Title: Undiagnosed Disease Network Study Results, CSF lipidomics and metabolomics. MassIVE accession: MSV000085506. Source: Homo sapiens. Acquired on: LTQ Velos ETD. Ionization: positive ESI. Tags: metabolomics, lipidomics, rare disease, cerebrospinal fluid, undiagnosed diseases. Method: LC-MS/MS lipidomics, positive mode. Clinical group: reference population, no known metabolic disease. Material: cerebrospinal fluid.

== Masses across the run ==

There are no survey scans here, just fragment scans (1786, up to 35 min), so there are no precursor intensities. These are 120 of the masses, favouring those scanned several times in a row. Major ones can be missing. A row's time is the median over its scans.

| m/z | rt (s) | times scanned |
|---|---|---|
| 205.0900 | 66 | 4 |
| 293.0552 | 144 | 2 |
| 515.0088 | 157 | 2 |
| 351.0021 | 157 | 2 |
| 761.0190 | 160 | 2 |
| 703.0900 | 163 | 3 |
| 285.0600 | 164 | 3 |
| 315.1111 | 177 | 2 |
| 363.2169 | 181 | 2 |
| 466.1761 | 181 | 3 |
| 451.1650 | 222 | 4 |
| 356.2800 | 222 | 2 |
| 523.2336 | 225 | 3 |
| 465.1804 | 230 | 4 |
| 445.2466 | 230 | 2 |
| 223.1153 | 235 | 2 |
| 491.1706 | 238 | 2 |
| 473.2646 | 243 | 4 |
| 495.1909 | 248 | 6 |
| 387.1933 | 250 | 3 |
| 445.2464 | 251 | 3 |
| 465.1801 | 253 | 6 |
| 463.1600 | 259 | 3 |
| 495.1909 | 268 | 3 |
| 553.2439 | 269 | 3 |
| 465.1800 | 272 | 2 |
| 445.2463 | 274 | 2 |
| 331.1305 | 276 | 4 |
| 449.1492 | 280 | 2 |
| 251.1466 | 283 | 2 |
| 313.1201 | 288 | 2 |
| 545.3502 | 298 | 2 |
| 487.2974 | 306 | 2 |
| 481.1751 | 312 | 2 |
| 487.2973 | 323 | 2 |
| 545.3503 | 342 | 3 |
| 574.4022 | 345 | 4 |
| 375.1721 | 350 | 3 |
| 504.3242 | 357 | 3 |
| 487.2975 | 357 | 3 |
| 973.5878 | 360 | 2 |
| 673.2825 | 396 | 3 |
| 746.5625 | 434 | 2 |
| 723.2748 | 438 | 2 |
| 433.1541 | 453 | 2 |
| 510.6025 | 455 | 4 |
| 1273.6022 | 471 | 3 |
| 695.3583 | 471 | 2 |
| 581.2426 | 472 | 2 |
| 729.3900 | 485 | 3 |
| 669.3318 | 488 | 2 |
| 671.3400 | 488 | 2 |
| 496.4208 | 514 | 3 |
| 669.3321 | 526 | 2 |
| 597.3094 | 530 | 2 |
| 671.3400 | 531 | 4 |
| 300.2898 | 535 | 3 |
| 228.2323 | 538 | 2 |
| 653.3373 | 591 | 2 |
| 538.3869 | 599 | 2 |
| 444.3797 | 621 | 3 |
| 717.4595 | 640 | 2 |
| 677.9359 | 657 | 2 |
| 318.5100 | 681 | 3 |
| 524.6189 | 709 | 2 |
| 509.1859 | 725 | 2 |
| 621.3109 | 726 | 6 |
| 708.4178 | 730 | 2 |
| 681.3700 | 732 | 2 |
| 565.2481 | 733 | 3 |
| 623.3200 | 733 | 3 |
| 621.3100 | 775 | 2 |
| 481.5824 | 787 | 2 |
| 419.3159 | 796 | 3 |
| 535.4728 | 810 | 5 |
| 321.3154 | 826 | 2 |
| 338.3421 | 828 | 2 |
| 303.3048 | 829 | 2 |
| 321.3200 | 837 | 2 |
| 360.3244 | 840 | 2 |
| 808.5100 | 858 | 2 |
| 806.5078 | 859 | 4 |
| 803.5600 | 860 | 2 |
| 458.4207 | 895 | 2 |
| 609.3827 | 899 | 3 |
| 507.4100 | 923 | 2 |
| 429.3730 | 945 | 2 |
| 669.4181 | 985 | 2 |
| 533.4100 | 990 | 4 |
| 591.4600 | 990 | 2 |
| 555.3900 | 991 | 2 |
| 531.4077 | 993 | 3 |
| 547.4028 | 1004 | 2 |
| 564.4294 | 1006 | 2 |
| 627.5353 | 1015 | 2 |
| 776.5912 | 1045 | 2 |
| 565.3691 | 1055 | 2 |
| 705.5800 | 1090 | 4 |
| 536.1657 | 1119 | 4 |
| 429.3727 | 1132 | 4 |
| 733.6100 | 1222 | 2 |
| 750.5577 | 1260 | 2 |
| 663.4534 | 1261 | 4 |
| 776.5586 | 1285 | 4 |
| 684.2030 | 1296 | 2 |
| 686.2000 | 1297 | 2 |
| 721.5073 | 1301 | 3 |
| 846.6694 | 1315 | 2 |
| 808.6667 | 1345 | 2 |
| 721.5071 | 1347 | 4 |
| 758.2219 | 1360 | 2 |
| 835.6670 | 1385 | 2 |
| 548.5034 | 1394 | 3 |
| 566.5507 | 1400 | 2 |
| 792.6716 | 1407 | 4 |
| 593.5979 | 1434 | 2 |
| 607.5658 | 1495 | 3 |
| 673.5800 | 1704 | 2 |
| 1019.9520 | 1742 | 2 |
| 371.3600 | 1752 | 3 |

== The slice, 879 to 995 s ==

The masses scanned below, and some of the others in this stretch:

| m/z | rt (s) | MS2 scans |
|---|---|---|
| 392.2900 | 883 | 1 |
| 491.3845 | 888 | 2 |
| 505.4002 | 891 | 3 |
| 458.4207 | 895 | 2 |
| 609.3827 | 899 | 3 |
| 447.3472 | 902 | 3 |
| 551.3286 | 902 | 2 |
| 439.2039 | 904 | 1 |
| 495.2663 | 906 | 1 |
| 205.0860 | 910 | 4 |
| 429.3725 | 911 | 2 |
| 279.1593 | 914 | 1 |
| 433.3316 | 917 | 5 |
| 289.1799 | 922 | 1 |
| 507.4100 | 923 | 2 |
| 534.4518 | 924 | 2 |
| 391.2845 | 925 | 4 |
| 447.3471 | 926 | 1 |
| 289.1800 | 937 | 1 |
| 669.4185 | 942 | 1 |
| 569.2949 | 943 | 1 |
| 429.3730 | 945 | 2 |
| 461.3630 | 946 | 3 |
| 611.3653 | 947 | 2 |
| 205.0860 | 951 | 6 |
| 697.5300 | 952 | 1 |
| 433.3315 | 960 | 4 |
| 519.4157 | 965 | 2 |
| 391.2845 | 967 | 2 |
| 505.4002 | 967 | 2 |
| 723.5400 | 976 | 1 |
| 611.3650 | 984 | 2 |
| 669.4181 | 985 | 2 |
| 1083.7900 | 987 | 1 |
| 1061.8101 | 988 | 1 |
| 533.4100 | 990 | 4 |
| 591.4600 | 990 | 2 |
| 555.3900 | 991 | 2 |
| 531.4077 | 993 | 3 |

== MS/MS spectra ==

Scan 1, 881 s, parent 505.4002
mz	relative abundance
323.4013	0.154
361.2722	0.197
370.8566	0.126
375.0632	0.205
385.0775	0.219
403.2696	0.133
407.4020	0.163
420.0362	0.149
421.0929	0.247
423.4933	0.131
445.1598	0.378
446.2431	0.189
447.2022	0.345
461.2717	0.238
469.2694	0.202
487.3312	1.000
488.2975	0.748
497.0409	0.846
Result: Best ion formula, uncertain: C30H53N2O4+. This scan alone may not settle the call. Much of the strong signal is not assigned to this ion.

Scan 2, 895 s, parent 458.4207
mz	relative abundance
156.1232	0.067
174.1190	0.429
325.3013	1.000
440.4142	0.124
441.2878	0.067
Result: The ion is C27H56NO4+. This scan alone may not settle the call.

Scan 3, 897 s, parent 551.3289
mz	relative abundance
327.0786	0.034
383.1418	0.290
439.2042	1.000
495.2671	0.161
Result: [M+H]+ of C34H47O4P; best candidate, uncertain: bis(2,4-ditert-butylphenyl) phenyl phosphate, CC(C)(C)c1ccc(OP(=O)(Oc2ccccc2)Oc2ccc(C(C)(C)C)cc2C(C)(C)C)c(C(C)(C)C)c1. Class: Organic phosphoric acids and derivatives.
Peak assignments: 495.2671 C30H40O4P+ (loss of C4H8) | 439.2042 C26H32O4P+ | 383.1418 C22H24O4P+
Ranked candidates for C34H47O4P [M+H]+: bis(2,4-ditert-butylphenyl) phenyl phosphate, CC(C)(C)c1ccc(OP(=O)(Oc2ccccc2)Oc2ccc(C(C)(C)C)cc2C(C)(C)C)c(C(C)(C)C)c1 (0.55) | something else (0.45)

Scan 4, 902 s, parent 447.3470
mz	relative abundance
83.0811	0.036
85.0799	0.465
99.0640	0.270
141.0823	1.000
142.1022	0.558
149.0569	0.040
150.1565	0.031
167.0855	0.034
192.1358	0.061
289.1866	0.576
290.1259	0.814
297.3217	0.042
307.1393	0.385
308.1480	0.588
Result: Best ion formula, uncertain: C28H47O4+. This scan alone may not settle the call. Much of the strong signal is not assigned to this ion.

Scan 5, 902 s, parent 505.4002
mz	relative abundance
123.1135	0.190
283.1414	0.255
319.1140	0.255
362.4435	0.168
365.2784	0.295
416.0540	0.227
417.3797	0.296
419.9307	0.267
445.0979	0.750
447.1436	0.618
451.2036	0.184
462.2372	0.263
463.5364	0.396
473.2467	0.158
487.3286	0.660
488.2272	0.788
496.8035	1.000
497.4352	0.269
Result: Best ion formula, uncertain: C30H53N2O4+. This scan alone may not settle the call. Much of the strong signal is not assigned to this ion.

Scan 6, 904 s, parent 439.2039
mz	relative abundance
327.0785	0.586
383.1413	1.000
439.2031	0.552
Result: C26H32O4P+; most likely C26H31O4P as [M+H]+. No structure assigned.
Peak assignments: 439.2031 C26H32O4P+ precursor | 383.1413 C22H24O4P+ (loss of C4H8) | 327.0785 C18H16O4P+

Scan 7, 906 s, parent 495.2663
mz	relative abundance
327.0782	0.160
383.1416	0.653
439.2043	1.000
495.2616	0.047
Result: [M+H]+ of C30H39O4P; best candidate, uncertain: tris(4-tert-butylphenyl) phosphate, CC(C)(C)c1ccc(OP(=O)(Oc2ccc(C(C)(C)C)cc2)Oc2ccc(C(C)(C)C)cc2)cc1. Class: Organic phosphoric acids and derivatives.
Peak assignments: 495.2616 C30H40O4P+ precursor | 439.2043 C26H32O4P+ (loss of C4H8) | 383.1416 C22H24O4P+ | 327.0782 C18H16O4P+
Ranked candidates for C30H39O4P [M+H]+: tris(4-tert-butylphenyl) phosphate, CC(C)(C)c1ccc(OP(=O)(Oc2ccc(C(C)(C)C)cc2)Oc2ccc(C(C)(C)C)cc2)cc1 (0.53) | Tris(tert-butylphenyl) phosphate, CC(C)(C)c1ccccc1OP(=O)(Oc1ccccc1C(C)(C)C)Oc1ccccc1C(C)(C)C (0.09) | tris[4-(2-methylpropyl)phenyl] phosphate, CC(C)Cc1ccc(OP(=O)(Oc2ccc(CC(C)C)cc2)Oc2ccc(CC(C)C)cc2)cc1 (0.06) | something else (0.32)

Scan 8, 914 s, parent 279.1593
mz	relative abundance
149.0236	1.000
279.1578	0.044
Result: Tentatively Dibutyl phthalate, CCCCOC(=O)c1ccccc1C(=O)OCCCC or a related isomer (C16H22O4, [M+H]+).
Peak assignments: 279.1578 C16H23O4+ precursor | 149.0236 C8H5O3+
Ranked candidates for C16H22O4 [M+H]+: Dibutyl phthalate, CCCCOC(=O)c1ccccc1C(=O)OCCCC (0.36) | Diisobutyl phthalate, CC(C)COC(=O)c1ccccc1C(=O)OCC(C)C (0.06) | Octyl hydrogen phthalate, CCCCCCCCOC(=O)c1ccccc1C(=O)O (0.05) | Butyl isobutyl phthalate, CCCCOC(=O)c1ccccc1C(=O)OCC(C)C (0.04) | something else (0.49)

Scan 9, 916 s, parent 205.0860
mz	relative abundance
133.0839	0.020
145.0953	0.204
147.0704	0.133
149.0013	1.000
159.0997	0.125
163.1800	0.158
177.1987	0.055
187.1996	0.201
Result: Best ion formula, uncertain: C12H13O3+. This scan alone may not settle the call. Much of the strong signal is not assigned to this ion.

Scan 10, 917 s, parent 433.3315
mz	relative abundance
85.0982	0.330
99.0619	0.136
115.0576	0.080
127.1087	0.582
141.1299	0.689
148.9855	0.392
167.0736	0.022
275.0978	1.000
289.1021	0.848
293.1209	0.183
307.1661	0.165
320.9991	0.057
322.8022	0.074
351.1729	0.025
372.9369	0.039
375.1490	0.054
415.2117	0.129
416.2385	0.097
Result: Best ion formula, uncertain: C27H45O4+. This scan alone may not settle the call. Much of the strong signal is not assigned to this ion.

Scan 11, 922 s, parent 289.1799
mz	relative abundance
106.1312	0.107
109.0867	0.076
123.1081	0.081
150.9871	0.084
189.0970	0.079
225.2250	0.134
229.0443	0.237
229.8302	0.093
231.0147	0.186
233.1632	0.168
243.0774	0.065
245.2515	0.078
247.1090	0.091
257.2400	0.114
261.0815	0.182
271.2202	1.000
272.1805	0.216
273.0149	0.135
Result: Best ion formula, uncertain: C18H25O3+. This scan alone may not settle the call. Much of the strong signal is not assigned to this ion.

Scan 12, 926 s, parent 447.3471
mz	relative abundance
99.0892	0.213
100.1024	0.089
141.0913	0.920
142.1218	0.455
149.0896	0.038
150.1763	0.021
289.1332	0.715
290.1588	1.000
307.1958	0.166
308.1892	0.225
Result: Best ion formula, uncertain: C28H47O4+. Much of the strong signal is not assigned to this ion.

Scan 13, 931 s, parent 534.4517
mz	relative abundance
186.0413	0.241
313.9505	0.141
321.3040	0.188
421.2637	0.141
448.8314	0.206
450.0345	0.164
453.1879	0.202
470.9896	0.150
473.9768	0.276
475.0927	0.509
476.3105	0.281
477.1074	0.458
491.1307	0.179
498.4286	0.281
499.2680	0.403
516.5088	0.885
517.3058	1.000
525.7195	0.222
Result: Best ion formula, uncertain: C33H60NO4+. This scan alone may not settle the call. Much of the strong signal is not assigned to this ion.

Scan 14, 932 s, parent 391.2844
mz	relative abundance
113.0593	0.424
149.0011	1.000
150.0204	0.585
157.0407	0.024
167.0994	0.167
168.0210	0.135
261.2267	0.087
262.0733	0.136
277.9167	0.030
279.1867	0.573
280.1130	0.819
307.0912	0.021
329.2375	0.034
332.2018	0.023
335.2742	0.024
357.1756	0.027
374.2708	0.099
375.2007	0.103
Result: Best ion formula, uncertain: C24H39O4+. Much of the strong signal is not assigned to this ion.

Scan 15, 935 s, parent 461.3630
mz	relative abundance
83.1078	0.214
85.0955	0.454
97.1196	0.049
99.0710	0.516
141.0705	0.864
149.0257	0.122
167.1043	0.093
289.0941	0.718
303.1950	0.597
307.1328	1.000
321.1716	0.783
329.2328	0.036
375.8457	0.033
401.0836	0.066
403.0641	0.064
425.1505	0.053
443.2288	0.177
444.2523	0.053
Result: The ion is C29H49O4+. This scan alone may not settle the call. Much of the strong signal is not assigned to this ion.

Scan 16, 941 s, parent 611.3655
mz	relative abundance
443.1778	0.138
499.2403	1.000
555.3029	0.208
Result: Best ion formula, uncertain: C40H52O3P+. Class: Benzene and substituted derivatives.
Peak assignments: 555.3029 C36H44O3P+ (loss of C4H8) | 499.2403 C32H36O3P+ | 443.1778 C28H28O3P+
Ranked candidates for C40H51O3P [M+H]+: CC(C)(C)c1ccc(OP(Oc2ccc(-c3ccccc3)cc2)Oc2ccc(C(C)(C)C)cc2C(C)(C)C)c(C(C)(C)C)c1 (in silico) (0.10) | something else (0.90)

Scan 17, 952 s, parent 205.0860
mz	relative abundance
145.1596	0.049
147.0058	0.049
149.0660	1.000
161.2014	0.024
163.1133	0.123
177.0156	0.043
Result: Best ion formula, uncertain: C12H13O3+. Much of the strong signal is not assigned to this ion.

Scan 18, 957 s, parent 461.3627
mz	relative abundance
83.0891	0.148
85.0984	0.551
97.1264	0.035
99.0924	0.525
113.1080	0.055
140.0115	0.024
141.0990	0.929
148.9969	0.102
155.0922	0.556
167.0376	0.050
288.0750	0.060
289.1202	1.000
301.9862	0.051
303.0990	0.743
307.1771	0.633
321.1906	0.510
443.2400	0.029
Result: The ion is C29H49O4+. This scan alone may not settle the call. Much of the strong signal is not assigned to this ion.

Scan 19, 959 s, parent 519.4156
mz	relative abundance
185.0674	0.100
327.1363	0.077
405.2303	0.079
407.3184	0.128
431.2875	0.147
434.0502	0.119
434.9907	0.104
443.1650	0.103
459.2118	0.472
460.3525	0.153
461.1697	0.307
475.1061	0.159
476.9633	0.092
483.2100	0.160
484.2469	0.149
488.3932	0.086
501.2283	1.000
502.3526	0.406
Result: Best ion formula, uncertain: C31H55N2O4+. This scan alone may not settle the call. Much of the strong signal is not assigned to this ion.

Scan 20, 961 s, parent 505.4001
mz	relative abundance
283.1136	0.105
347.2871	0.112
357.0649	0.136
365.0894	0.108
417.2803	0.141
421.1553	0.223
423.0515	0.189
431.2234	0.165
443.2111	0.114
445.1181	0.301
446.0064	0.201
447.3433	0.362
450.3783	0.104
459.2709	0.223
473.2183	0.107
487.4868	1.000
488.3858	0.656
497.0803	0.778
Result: Best ion formula, uncertain: C30H53N2O4+. This scan alone may not settle the call. Much of the strong signal is not assigned to this ion.

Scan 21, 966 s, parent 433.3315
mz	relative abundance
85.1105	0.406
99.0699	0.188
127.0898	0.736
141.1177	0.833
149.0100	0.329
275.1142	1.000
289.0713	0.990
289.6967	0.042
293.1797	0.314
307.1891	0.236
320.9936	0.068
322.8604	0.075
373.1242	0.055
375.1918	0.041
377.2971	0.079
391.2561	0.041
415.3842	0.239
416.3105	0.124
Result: Best ion formula, uncertain: C27H45O4+. This scan alone may not settle the call. Much of the strong signal is not assigned to this ion.

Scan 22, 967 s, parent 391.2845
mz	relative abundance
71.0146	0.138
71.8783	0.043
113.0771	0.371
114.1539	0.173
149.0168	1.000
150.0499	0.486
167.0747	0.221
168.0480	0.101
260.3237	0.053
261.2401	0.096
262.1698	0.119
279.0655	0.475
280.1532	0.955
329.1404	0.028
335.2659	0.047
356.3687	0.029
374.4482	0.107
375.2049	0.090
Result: Best ion formula, uncertain: C24H39O4+. This scan alone may not settle the call. Much of the strong signal is not assigned to this ion.

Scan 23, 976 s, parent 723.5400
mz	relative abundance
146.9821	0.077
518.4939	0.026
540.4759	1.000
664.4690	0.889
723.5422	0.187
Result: A weak lead: SM 34:2;O2, C39H77N2O6P, [M+Na]+.
Peak assignments: 723.5422 C39H77N2NaO6P+ precursor | 664.4690 C36H68NNaO6P+ (loss of C3H9N) | 540.4759 C34H63NNaO2+ | 146.9821 C2H5NaO4P+

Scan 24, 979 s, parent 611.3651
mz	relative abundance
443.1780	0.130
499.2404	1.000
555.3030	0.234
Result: Best ion formula, uncertain: C40H52O3P+. Class: Benzene and substituted derivatives.
Peak assignments: 555.3030 C36H44O3P+ (loss of C4H8) | 499.2404 C32H36O3P+ | 443.1780 C28H28O3P+
Ranked candidates for C40H51O3P [M+H]+: CC(C)(C)c1ccc(OP(Oc2ccc(-c3ccccc3)cc2)Oc2ccc(C(C)(C)C)cc2C(C)(C)C)c(C(C)(C)C)c1 (in silico) (0.10) | something else (0.90)

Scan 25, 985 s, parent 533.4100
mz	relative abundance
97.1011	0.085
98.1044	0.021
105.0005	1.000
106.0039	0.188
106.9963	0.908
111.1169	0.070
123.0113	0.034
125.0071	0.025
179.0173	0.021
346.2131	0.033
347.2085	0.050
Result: Small ions: 111.1169 C8H15+, 97.1011 C7H13+. No confident formula. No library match.

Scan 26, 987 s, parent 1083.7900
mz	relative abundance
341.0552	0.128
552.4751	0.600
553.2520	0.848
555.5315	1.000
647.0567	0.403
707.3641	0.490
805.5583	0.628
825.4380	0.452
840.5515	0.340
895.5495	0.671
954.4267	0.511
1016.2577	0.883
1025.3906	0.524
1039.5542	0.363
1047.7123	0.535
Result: Best ion formula, uncertain: C60H116NaO10S2+. Another ion of the same compound would help confirm this. Much of the strong signal is not assigned to this ion.

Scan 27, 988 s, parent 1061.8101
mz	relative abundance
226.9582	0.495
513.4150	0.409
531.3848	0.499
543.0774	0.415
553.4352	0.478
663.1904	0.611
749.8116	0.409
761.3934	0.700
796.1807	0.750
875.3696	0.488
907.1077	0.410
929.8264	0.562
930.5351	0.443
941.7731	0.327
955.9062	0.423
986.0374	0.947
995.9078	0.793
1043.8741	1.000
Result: Best ion formula, uncertain: C60H117O10S2+. Another ion of the same compound would help confirm this.

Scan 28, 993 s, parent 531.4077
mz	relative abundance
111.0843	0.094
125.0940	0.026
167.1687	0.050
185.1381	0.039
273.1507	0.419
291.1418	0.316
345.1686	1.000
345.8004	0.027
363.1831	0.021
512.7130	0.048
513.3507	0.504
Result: Best ion formula, uncertain: C30H59O5S+. This scan alone may not settle the call. Much of the strong signal is not assigned to this ion.

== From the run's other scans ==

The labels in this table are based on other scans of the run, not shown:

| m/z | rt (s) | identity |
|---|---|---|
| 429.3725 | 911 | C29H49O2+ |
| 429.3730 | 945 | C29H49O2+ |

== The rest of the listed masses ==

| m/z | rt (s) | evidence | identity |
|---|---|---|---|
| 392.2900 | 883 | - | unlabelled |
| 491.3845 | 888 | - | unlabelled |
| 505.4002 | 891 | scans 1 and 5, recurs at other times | tentatively C30H53N2O4+ (the spectrum may be mixed) (perhaps background, or a peak's tail) |
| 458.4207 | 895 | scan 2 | probably C27H56NO4+ |
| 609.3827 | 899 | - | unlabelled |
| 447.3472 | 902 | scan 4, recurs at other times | tentatively C28H47O4+ (the spectrum may be mixed) (perhaps background, or a peak's tail) |
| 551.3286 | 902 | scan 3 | tentatively bis(2,4-ditert-butylphenyl) phenyl phosphate, C34H47O4P [M+H]+, usually a lab contaminant |
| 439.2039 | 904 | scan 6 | probably C26H31O4P [M+H]+ |
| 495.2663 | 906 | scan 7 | tentatively tris(4-tert-butylphenyl) phosphate, C30H39O4P [M+H]+, usually a lab contaminant |
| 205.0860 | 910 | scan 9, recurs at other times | tentatively C12H13O3+ (the spectrum may be mixed) (perhaps background, or a peak's tail) |
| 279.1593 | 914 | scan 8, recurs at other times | tentatively Dibutyl phthalate or an isomer, C16H22O4 [M+H]+, usually a lab contaminant (perhaps background, or a peak's tail) |
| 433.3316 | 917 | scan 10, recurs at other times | tentatively C27H45O4+ (the spectrum may be mixed) (perhaps background, or a peak's tail) |
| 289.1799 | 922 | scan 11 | tentatively C18H25O3+ (the spectrum may be mixed) |
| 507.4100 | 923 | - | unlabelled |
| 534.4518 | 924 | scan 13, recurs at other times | tentatively C33H60NO4+ (the spectrum may be mixed) (perhaps background, or a peak's tail) |
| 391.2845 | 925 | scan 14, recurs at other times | tentatively C24H39O4+ (the spectrum may be mixed) (perhaps background, or a peak's tail) |
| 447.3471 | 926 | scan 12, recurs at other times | tentatively C28H47O4+ (the spectrum may be mixed) (perhaps background, or a peak's tail) |
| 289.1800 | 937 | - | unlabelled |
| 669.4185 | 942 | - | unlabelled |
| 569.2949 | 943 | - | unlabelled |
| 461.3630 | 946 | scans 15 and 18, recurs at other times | probably C29H49O4+ (the spectrum may be mixed) (perhaps background, or a peak's tail) |
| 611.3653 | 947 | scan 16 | tentatively C40H52O3P+ |
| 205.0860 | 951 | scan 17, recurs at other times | tentatively C12H13O3+ (the spectrum may be mixed) (perhaps background, or a peak's tail) |
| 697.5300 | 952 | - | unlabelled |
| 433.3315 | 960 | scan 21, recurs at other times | tentatively C27H45O4+ (the spectrum may be mixed) (perhaps background, or a peak's tail) |
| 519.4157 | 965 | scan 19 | tentatively C31H55N2O4+ (the spectrum may be mixed) |
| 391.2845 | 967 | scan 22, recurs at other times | tentatively C24H39O4+ (the spectrum may be mixed) (perhaps background, or a peak's tail) |
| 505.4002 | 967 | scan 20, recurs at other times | tentatively C30H53N2O4+ (the spectrum may be mixed) (perhaps background, or a peak's tail) |
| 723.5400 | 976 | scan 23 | tentatively SM 34:2;O2, C39H77N2O6P [M+Na]+ |
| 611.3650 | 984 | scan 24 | tentatively C40H52O3P+ |
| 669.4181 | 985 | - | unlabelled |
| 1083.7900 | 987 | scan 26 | tentatively C60H116NaO10S2+ (the spectrum may be mixed) |
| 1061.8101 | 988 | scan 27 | tentatively C60H117O10S2+ |
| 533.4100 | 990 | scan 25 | unlabelled |
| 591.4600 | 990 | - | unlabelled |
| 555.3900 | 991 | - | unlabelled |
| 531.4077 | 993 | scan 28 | tentatively C30H59O5S+ (the spectrum may be mixed) |